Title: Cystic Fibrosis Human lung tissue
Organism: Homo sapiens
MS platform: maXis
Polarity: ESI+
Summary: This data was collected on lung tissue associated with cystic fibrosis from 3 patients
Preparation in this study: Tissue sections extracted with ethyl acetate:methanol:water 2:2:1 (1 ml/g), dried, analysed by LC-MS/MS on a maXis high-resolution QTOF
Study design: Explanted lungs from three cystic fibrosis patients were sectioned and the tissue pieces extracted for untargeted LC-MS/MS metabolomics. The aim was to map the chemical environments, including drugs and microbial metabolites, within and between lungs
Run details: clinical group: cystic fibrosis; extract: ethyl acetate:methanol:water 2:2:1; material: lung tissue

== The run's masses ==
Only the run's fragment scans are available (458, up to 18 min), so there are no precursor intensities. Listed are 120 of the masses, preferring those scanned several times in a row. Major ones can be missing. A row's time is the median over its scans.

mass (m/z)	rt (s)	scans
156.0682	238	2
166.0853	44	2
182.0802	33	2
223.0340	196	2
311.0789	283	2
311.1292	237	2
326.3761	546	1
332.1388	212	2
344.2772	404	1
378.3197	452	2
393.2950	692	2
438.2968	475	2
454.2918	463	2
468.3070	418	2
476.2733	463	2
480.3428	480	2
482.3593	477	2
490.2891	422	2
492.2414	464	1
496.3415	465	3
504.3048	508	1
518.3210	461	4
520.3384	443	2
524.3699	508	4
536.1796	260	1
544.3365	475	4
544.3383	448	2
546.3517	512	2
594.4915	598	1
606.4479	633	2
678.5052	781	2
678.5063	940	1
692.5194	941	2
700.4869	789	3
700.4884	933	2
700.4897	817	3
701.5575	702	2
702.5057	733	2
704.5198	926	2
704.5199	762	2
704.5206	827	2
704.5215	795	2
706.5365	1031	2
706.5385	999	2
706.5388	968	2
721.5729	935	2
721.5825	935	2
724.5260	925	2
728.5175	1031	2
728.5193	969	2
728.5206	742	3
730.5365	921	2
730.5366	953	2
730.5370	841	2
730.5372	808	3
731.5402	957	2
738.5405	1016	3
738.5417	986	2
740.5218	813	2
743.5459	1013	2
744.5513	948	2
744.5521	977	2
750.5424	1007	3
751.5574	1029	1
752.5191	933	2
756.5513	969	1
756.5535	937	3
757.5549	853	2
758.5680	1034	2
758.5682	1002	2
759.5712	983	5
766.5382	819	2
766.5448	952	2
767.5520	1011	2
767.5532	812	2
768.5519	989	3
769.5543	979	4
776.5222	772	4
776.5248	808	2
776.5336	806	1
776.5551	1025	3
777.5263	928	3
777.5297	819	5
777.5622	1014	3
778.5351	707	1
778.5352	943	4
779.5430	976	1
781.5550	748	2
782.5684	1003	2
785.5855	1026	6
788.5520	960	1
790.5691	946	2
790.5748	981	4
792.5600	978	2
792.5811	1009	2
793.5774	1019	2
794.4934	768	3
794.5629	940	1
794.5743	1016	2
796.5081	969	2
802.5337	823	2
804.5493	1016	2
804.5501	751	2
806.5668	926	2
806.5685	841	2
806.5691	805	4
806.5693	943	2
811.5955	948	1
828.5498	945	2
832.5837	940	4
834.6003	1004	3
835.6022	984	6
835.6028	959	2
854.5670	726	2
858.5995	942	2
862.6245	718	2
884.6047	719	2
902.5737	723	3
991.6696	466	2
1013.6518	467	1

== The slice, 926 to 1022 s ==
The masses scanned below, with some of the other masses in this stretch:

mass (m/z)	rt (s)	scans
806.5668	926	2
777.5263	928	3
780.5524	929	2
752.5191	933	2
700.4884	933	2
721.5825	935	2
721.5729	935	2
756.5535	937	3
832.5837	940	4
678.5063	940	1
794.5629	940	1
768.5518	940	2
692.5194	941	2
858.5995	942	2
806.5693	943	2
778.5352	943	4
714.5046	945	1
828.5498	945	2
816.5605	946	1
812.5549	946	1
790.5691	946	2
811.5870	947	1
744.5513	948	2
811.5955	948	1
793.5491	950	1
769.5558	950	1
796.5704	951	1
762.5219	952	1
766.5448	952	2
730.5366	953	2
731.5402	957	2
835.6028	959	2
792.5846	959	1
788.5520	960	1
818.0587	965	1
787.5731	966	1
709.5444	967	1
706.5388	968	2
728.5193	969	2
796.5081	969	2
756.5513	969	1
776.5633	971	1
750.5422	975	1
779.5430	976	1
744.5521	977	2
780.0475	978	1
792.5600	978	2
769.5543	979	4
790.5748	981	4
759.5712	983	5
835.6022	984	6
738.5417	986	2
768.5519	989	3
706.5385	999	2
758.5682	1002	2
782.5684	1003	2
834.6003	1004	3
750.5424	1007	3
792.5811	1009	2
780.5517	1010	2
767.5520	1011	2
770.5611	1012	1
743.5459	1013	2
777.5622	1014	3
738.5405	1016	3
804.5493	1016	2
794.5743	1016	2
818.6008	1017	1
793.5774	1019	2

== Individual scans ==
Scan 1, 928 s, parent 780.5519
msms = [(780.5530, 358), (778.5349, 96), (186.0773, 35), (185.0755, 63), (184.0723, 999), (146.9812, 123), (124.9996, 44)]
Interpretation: Likely formula C44H78NO8P ([M+H]+, ion C44H79NO8P+). Confidence 0.97. Likely class: Glycerophospholipids.

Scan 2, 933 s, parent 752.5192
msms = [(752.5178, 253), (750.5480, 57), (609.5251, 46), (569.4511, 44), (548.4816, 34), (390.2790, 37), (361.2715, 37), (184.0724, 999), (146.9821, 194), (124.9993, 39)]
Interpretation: Likely formula C42H74NO8P ([M+H]+, ion C42H75NO8P+). Confidence 0.77. Likely class: Glycerophospholipids. This scan alone may not settle the call.
Peak formulas, by exact mass:
609.5251 C41H69O3+
752.5178 C42H75NO8P+ precursor

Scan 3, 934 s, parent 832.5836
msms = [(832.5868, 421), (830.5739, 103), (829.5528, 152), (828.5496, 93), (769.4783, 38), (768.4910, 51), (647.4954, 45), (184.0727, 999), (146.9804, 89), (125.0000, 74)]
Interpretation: Likely formula C48H82NO8P ([M+H]+, ion C48H83NO8P+). Confidence 0.94. Likely class: Glycerophospholipids.
Peak formulas, by exact mass:
647.4954 C36H72O7P+
832.5868 C48H83NO8P+ precursor

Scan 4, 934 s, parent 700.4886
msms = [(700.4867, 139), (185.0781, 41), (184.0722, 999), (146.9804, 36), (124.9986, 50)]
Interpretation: Likely formula C38H70NO8P ([M+H]+, ion C38H71NO8P+). Confidence 1.00. Likely class: Glycerophospholipids.

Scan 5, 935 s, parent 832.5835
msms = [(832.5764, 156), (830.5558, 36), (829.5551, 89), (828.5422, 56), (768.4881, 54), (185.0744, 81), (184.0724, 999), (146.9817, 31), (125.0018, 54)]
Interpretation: Likely formula C48H82NO8P ([M+H]+, ion C48H83NO8P+). Confidence 0.96. Likely class: Glycerophospholipids.

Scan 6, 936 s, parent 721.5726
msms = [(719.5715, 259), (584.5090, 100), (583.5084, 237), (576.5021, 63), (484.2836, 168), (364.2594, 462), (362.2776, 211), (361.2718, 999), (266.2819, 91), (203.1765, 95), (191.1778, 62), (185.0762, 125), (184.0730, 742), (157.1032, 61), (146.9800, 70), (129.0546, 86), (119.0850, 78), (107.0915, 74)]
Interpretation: Fragments with one fitting formula: 119.0850 C9H11+. No formula scored well. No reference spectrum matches.

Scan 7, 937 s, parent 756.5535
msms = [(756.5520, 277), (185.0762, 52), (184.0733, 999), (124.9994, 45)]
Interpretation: Fragments are those of a phosphatidylcholine. Mass fits PC 34:3, C42H78NO8P, as [M+H]+.

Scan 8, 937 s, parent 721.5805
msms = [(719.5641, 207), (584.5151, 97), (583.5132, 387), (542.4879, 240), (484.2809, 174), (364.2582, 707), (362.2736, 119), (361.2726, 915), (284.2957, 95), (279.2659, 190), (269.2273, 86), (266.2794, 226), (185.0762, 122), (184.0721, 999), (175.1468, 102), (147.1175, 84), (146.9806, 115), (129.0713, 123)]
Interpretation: Fragments with one fitting formula: 147.1175 C11H15+. No formula scored well. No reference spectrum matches.

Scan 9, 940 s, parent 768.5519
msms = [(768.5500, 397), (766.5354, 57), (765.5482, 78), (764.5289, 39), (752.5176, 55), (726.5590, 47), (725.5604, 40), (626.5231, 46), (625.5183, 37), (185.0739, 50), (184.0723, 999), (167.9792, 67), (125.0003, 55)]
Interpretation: Likely formula C43H78NO8P ([M+H]+, ion C43H79NO8P+). Confidence 0.96. Likely class: Glycerophospholipids.
Peak formulas, by exact mass:
626.5231 C37H73NO4P+
752.5176 C42H75NO8P+ loss of CH4
768.5500 C43H79NO8P+ precursor

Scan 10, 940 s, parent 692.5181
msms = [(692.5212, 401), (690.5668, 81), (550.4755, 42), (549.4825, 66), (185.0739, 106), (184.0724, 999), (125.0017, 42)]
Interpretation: PC 29:0, C37H74NO8P, [M+H]+; phosphatidylcholine by its class-specific fragments.

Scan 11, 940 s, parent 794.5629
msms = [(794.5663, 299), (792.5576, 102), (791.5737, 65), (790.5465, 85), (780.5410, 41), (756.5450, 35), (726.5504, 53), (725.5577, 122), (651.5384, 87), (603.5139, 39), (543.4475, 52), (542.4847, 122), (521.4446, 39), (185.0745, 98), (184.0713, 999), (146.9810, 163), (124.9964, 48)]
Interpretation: Ion formula probably C45H81NO8P+.
Peak formulas, by exact mass:
651.5384 C43H71O4+
794.5663 C45H81NO8P+ precursor

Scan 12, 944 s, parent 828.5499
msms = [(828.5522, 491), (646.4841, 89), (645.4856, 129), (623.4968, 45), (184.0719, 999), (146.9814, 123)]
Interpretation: Ion formula probably C46H80NNaO8P+. Confidence 0.89. Likely class: Glycerophospholipids.

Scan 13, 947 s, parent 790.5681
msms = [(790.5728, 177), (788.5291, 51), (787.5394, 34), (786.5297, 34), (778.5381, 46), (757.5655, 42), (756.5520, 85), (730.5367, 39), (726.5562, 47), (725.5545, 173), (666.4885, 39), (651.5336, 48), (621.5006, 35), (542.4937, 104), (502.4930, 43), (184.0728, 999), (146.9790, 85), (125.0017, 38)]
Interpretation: Likely the lipid PC O-38:7 (C46H80NO7P, [M+H]+). This scan alone may not settle the call. Confidence 0.71.
Peak formulas, by exact mass:
502.4930 C34H64NO+
542.4937 C36H64NO2+
790.5728 C46H81NO7P+ precursor

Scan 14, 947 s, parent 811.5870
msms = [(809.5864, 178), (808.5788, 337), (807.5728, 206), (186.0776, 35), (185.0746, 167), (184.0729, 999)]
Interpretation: Ion formula probably C45H84N2O8P+. This ion alone may not settle the call. Confidence 0.60.

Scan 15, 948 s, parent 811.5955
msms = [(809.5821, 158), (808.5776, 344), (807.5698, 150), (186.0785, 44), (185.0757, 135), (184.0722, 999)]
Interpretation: A weak lead: PC 38:4, C46H84NO8P, [M+H]+. The selected precursor is its M+1 isotope peak. Confidence 0.67.

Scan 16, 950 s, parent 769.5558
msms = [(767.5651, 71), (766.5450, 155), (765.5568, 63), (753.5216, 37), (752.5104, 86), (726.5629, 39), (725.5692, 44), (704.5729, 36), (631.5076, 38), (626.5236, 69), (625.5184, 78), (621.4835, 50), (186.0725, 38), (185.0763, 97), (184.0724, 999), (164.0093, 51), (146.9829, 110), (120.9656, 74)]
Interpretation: A weak lead: SM 36:1;O2, C41H83N2O6P, [M+K]+. Confidence 0.53.
Peak formulas, by exact mass:
725.5692 C40H83KN2O4P+ loss of CO2

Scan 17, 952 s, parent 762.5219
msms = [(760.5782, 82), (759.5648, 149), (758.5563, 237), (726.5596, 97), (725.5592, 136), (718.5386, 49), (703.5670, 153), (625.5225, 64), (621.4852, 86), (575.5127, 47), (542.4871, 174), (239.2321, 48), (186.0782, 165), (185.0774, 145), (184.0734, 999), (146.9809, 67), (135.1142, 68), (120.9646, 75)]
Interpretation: Ion formula probably C40H77NO10P+. Confidence 0.56. Likely class: Glycerophospholipids.
Peak formulas, by exact mass:
575.5127 C34H72O4P+
621.4852 C34H70O7P+
718.5386 C39H77NO8P+ loss of CO2

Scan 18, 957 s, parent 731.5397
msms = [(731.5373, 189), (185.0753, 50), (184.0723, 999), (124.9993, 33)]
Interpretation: Likely the lipid PC 32:2 (C40H76NO8P, [M+H]+). The selected precursor is its M+1 isotope peak. Confidence 0.76.

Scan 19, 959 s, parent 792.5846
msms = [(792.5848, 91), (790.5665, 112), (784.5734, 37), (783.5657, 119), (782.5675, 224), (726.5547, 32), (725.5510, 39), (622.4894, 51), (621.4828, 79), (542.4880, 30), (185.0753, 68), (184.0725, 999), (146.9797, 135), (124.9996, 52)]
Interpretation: A weak lead: PC O-38:6, C46H82NO7P, [M+H]+. This scan alone may not settle the call. Confidence 0.54.
Peak formulas, by exact mass:
621.4828 C34H70O7P+
622.4894 C37H69NO4P+
792.5848 C46H83NO7P+ precursor

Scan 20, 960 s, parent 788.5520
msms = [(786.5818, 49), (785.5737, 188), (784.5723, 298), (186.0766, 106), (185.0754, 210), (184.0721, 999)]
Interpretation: Ion formula probably C44H80NNaO7P+. This ion alone may not settle the call. Confidence 0.66.

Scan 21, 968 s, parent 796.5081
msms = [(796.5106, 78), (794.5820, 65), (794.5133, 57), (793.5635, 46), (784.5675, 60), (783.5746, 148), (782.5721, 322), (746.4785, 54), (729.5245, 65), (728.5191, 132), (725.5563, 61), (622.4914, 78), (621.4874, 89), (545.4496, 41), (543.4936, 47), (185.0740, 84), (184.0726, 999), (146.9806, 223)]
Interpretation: Ion formula probably C41H76NNaO10P+. This ion alone may not settle the call. Confidence 0.84.

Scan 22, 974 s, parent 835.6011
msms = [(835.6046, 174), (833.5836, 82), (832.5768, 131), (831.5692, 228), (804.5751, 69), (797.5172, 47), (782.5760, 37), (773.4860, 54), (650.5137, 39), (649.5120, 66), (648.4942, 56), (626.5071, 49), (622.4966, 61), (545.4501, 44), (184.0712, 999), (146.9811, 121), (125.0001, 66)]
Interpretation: Ion formula probably C48H85NO8P+. The selected precursor is its M+1 isotope peak. Confidence 0.73.

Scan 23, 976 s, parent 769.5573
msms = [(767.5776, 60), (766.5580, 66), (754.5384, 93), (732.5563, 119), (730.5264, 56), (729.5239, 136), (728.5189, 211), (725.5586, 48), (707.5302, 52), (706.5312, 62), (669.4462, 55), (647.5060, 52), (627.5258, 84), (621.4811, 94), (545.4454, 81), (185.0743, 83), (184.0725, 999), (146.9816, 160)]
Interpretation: Ion formula probably C43H79NO8P+.

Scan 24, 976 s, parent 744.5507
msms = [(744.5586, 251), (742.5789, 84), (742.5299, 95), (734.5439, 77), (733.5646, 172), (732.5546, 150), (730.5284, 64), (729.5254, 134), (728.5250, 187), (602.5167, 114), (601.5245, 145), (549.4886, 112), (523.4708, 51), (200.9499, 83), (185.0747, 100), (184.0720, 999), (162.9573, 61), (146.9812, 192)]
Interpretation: Likely formula C41H78NO8P ([M+H]+, ion C41H79NO8P+). Confidence 0.80. Likely class: Glycerophospholipids.
Peak formulas, by exact mass:
523.4708 C33H63O4+
549.4886 C35H65O4+
728.5250 C40H75NO8P+ loss of CH4
744.5586 C41H79NO8P+ precursor

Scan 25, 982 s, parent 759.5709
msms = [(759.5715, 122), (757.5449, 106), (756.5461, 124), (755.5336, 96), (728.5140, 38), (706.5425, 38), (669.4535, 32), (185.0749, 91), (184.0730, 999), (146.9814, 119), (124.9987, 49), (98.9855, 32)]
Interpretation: Likely the lipid PC 34:2 (C42H80NO8P, [M+H]+). The selected precursor is its M+1 isotope peak. Confidence 0.82.

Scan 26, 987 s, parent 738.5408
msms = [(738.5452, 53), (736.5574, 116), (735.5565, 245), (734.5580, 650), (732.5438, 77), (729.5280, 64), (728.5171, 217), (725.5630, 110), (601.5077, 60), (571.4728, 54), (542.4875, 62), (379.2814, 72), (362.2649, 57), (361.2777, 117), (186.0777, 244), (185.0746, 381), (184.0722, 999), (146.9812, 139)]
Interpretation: Ion formula probably C42H77NO7P+. Much of the strong signal is not assigned to this ion.

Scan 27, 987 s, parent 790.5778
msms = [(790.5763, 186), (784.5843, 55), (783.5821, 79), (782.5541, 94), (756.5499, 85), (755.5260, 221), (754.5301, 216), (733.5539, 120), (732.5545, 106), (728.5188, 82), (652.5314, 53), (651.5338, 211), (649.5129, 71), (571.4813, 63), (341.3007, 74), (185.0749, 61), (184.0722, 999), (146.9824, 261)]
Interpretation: Ion formula probably C46H81NO7P+. This scan alone may not settle the call. Confidence 0.57.
Peak formulas, by exact mass:
571.4813 C34H68O4P+
733.5539 C44H78O6P+ loss of C2H3NO
790.5763 C46H81NO7P+ precursor

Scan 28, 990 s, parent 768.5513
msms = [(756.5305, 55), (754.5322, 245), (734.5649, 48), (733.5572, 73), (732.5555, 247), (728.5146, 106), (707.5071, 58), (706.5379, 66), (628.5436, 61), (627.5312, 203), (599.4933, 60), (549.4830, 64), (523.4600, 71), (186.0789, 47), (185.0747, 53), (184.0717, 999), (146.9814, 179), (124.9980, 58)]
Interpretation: Ion formula probably C43H79NO8P+. Confidence 0.59.
Peak formulas, by exact mass:
627.5312 C41H71O4+
628.5436 C37H75NO4P+
728.5146 C40H75NO8P+ loss of C3H4
754.5322 C42H77NO8P+ loss of CH2

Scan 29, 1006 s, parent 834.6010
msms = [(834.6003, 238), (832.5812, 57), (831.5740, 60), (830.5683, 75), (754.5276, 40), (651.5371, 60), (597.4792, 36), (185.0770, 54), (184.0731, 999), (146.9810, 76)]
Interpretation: Likely the lipid PC 40:6 (C48H84NO8P, [M+H]+). Confidence 0.80.
Peak formulas, by exact mass:
651.5371 C43H71O4+
834.6003 C48H85NO8P+ precursor

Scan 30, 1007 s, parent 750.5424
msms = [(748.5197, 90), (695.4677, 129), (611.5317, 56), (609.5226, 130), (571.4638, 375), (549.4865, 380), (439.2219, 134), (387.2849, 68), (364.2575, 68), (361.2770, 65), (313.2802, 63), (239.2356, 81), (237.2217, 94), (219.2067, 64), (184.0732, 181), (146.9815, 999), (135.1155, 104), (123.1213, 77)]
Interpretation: Ion formula probably C43H77NO7P+. This scan alone may not settle the call. Confidence 0.72.
Peak formulas, by exact mass:
135.1155 C10H15+
237.2217 C16H29O+
239.2356 C16H31O+
364.2575 C18H39NO4P+
439.2219 C23H36O6P+
549.4865 C35H65O4+
609.5226 C41H69O3+

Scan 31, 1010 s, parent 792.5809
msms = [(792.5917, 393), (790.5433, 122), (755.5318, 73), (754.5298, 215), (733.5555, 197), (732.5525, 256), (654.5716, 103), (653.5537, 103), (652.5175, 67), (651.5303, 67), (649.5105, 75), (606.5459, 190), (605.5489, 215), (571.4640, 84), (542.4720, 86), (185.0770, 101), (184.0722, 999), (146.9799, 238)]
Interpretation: A weak lead: PC O-38:6, C46H82NO7P, [M+H]+. This scan alone may not settle the call. Confidence 0.56.
Peak formulas, by exact mass:
605.5489 C39H73O4+
606.5459 C38H72NO4+
653.5537 C43H73O4+
733.5555 C44H78O6P+ loss of C2H5NO
792.5917 C46H83NO7P+ precursor

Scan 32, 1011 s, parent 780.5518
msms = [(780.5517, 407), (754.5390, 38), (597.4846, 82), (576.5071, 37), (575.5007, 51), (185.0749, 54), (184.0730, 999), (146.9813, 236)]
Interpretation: Ion formula probably C42H80NNaO8P+. Confidence 0.62. Likely class: Glycerophospholipids.

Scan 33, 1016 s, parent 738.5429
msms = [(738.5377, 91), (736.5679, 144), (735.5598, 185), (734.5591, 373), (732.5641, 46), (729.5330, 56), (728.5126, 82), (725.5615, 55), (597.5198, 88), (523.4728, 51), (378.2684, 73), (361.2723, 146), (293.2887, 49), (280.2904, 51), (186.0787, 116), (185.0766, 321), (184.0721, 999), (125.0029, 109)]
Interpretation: Ion formula probably C42H77NO7P+. Confidence 0.69. Likely class: Glycerophospholipids.
Peak formulas, by exact mass:
361.2723 C23H37O3+
523.4728 C33H63O4+
597.5198 C40H69O3+
738.5377 C42H77NO7P+ precursor

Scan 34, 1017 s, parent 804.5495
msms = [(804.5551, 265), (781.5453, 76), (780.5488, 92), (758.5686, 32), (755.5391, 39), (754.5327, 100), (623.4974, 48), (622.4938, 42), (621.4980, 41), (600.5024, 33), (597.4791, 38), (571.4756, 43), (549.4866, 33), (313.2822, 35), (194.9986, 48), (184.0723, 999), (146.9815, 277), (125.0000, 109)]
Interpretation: Likely the lipid PC 38:7 (C46H78NO8P, [M+H]+). Confidence 0.88.
Peak formulas, by exact mass:
754.5327 C42H77NO8P+ loss of C4H2
804.5551 C46H79NO8P+ precursor

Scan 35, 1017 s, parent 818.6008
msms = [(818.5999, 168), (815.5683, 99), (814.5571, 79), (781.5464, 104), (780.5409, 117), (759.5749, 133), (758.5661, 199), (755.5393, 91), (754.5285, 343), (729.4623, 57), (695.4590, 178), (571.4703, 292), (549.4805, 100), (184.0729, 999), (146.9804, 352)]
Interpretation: Likely the lipid PC O-40:7 (C48H84NO7P, [M+H]+). This scan alone may not settle the call. Confidence 0.72.
Peak formulas, by exact mass:
571.4703 C37H63O4+
755.5393 C46H76O6P+
818.5999 C48H85NO7P+ precursor

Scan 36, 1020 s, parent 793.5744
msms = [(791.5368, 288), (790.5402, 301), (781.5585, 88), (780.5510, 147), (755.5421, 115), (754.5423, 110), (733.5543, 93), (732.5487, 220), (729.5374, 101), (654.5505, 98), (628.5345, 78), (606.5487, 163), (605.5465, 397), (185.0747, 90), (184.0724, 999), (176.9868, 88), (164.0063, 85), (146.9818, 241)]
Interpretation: A weak lead: PC 34:1;O2, C42H82NO10P, [M+H]+. The selected precursor is its M+1 isotope peak. Confidence 0.58.

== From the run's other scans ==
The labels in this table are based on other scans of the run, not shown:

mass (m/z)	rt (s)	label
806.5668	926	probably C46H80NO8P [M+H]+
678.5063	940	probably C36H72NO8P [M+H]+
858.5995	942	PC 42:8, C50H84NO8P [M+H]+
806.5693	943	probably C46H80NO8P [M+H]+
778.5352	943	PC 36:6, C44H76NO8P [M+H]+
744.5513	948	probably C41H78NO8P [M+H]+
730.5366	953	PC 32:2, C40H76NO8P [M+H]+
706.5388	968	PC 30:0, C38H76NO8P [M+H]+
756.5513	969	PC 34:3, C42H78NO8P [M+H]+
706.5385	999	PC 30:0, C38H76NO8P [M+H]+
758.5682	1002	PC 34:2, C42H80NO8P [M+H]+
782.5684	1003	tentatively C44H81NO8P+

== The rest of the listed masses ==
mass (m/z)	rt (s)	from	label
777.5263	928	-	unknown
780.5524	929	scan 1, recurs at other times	probably C44H78NO8P [M+H]+ (perhaps background, or a peak's tail)
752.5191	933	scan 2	probably C42H74NO8P [M+H]+
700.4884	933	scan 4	probably C38H70NO8P [M+H]+
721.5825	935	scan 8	unknown
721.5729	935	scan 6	unknown
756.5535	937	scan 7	PC 34:3, C42H78NO8P [M+H]+
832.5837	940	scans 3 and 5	probably C48H82NO8P [M+H]+
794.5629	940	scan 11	tentatively C45H81NO8P+
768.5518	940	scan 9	probably C43H78NO8P [M+H]+
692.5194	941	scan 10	PC 29:0, C37H74NO8P [M+H]+
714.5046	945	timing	probably [M+Na]+ of the molecule that gives 692.5194 (PC 29:0)
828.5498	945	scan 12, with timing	probably [M+Na]+ of the molecule that gives 806.5693 (C46H80NO8P)
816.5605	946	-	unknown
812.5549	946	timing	probably [M+Na]+ of the molecule that gives 790.5691 (likely PC O-38:7)
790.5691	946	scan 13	likely PC O-38:7, C46H80NO7P [M+H]+
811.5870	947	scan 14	tentatively C45H84N2O8P+
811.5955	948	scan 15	perhaps an isotope peak of C46H85NO8P+
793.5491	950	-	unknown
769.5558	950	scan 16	tentatively SM 36:1;O2, C41H83N2O6P [M+K]+
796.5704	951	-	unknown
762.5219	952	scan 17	tentatively C40H77NO10P+
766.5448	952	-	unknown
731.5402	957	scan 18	perhaps an isotope peak of C40H77NO8P+
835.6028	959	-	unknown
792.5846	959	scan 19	tentatively PC O-38:6, C46H82NO7P [M+H]+
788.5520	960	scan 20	tentatively C44H80NNaO7P+
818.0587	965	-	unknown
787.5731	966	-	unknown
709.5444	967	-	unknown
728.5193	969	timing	probably [M+Na]+ of the molecule that gives 706.5388 (PC 30:0)
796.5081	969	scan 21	tentatively C41H76NNaO10P+
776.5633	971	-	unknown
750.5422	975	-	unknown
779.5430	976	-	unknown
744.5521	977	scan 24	probably C41H78NO8P [M+H]+
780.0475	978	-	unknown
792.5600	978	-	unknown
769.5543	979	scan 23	perhaps an isotope peak of C43H79NO8P+
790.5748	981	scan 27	tentatively C46H81NO7P+
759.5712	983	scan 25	perhaps an isotope peak of C42H81NO8P+
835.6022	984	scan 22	perhaps an isotope peak of C48H85NO8P+
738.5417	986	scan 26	tentatively C42H77NO7P+ (the spectrum may be mixed)
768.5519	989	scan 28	tentatively C43H79NO8P+
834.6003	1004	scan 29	likely PC 40:6, C48H84NO8P [M+H]+
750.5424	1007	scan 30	tentatively C43H77NO7P+
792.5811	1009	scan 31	tentatively PC O-38:6, C46H82NO7P [M+H]+
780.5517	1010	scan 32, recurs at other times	tentatively C42H80NNaO8P+ (perhaps background, or a peak's tail)
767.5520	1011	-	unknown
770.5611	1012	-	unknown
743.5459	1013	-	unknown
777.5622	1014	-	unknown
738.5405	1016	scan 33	tentatively C42H77NO7P+
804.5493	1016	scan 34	likely PC 38:7, C46H78NO8P [M+H]+
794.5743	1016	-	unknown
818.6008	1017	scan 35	likely PC O-40:7, C48H84NO7P [M+H]+
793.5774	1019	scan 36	perhaps an isotope peak of C42H83NO10P+

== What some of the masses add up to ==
- At 941 s, 2 masses probably come from one molecule, PC 29:0 (C37H74NO8P): 692.5194 [M+H]+ and 714.5046 [M+Na]+.
- At 943 s, 2 masses probably come from one molecule, C46H80NO8P: 806.5693 [M+H]+ and 828.5498 [M+Na]+.
- At 946 s, 2 masses probably come from one molecule, likely PC O-38:7 (C46H80NO7P): 790.5691 [M+H]+ and 812.5549 [M+Na]+.
- At 968 s, 2 masses probably come from one molecule, PC 30:0 (C38H76NO8P): 706.5388 [M+H]+ and 728.5193 [M+Na]+.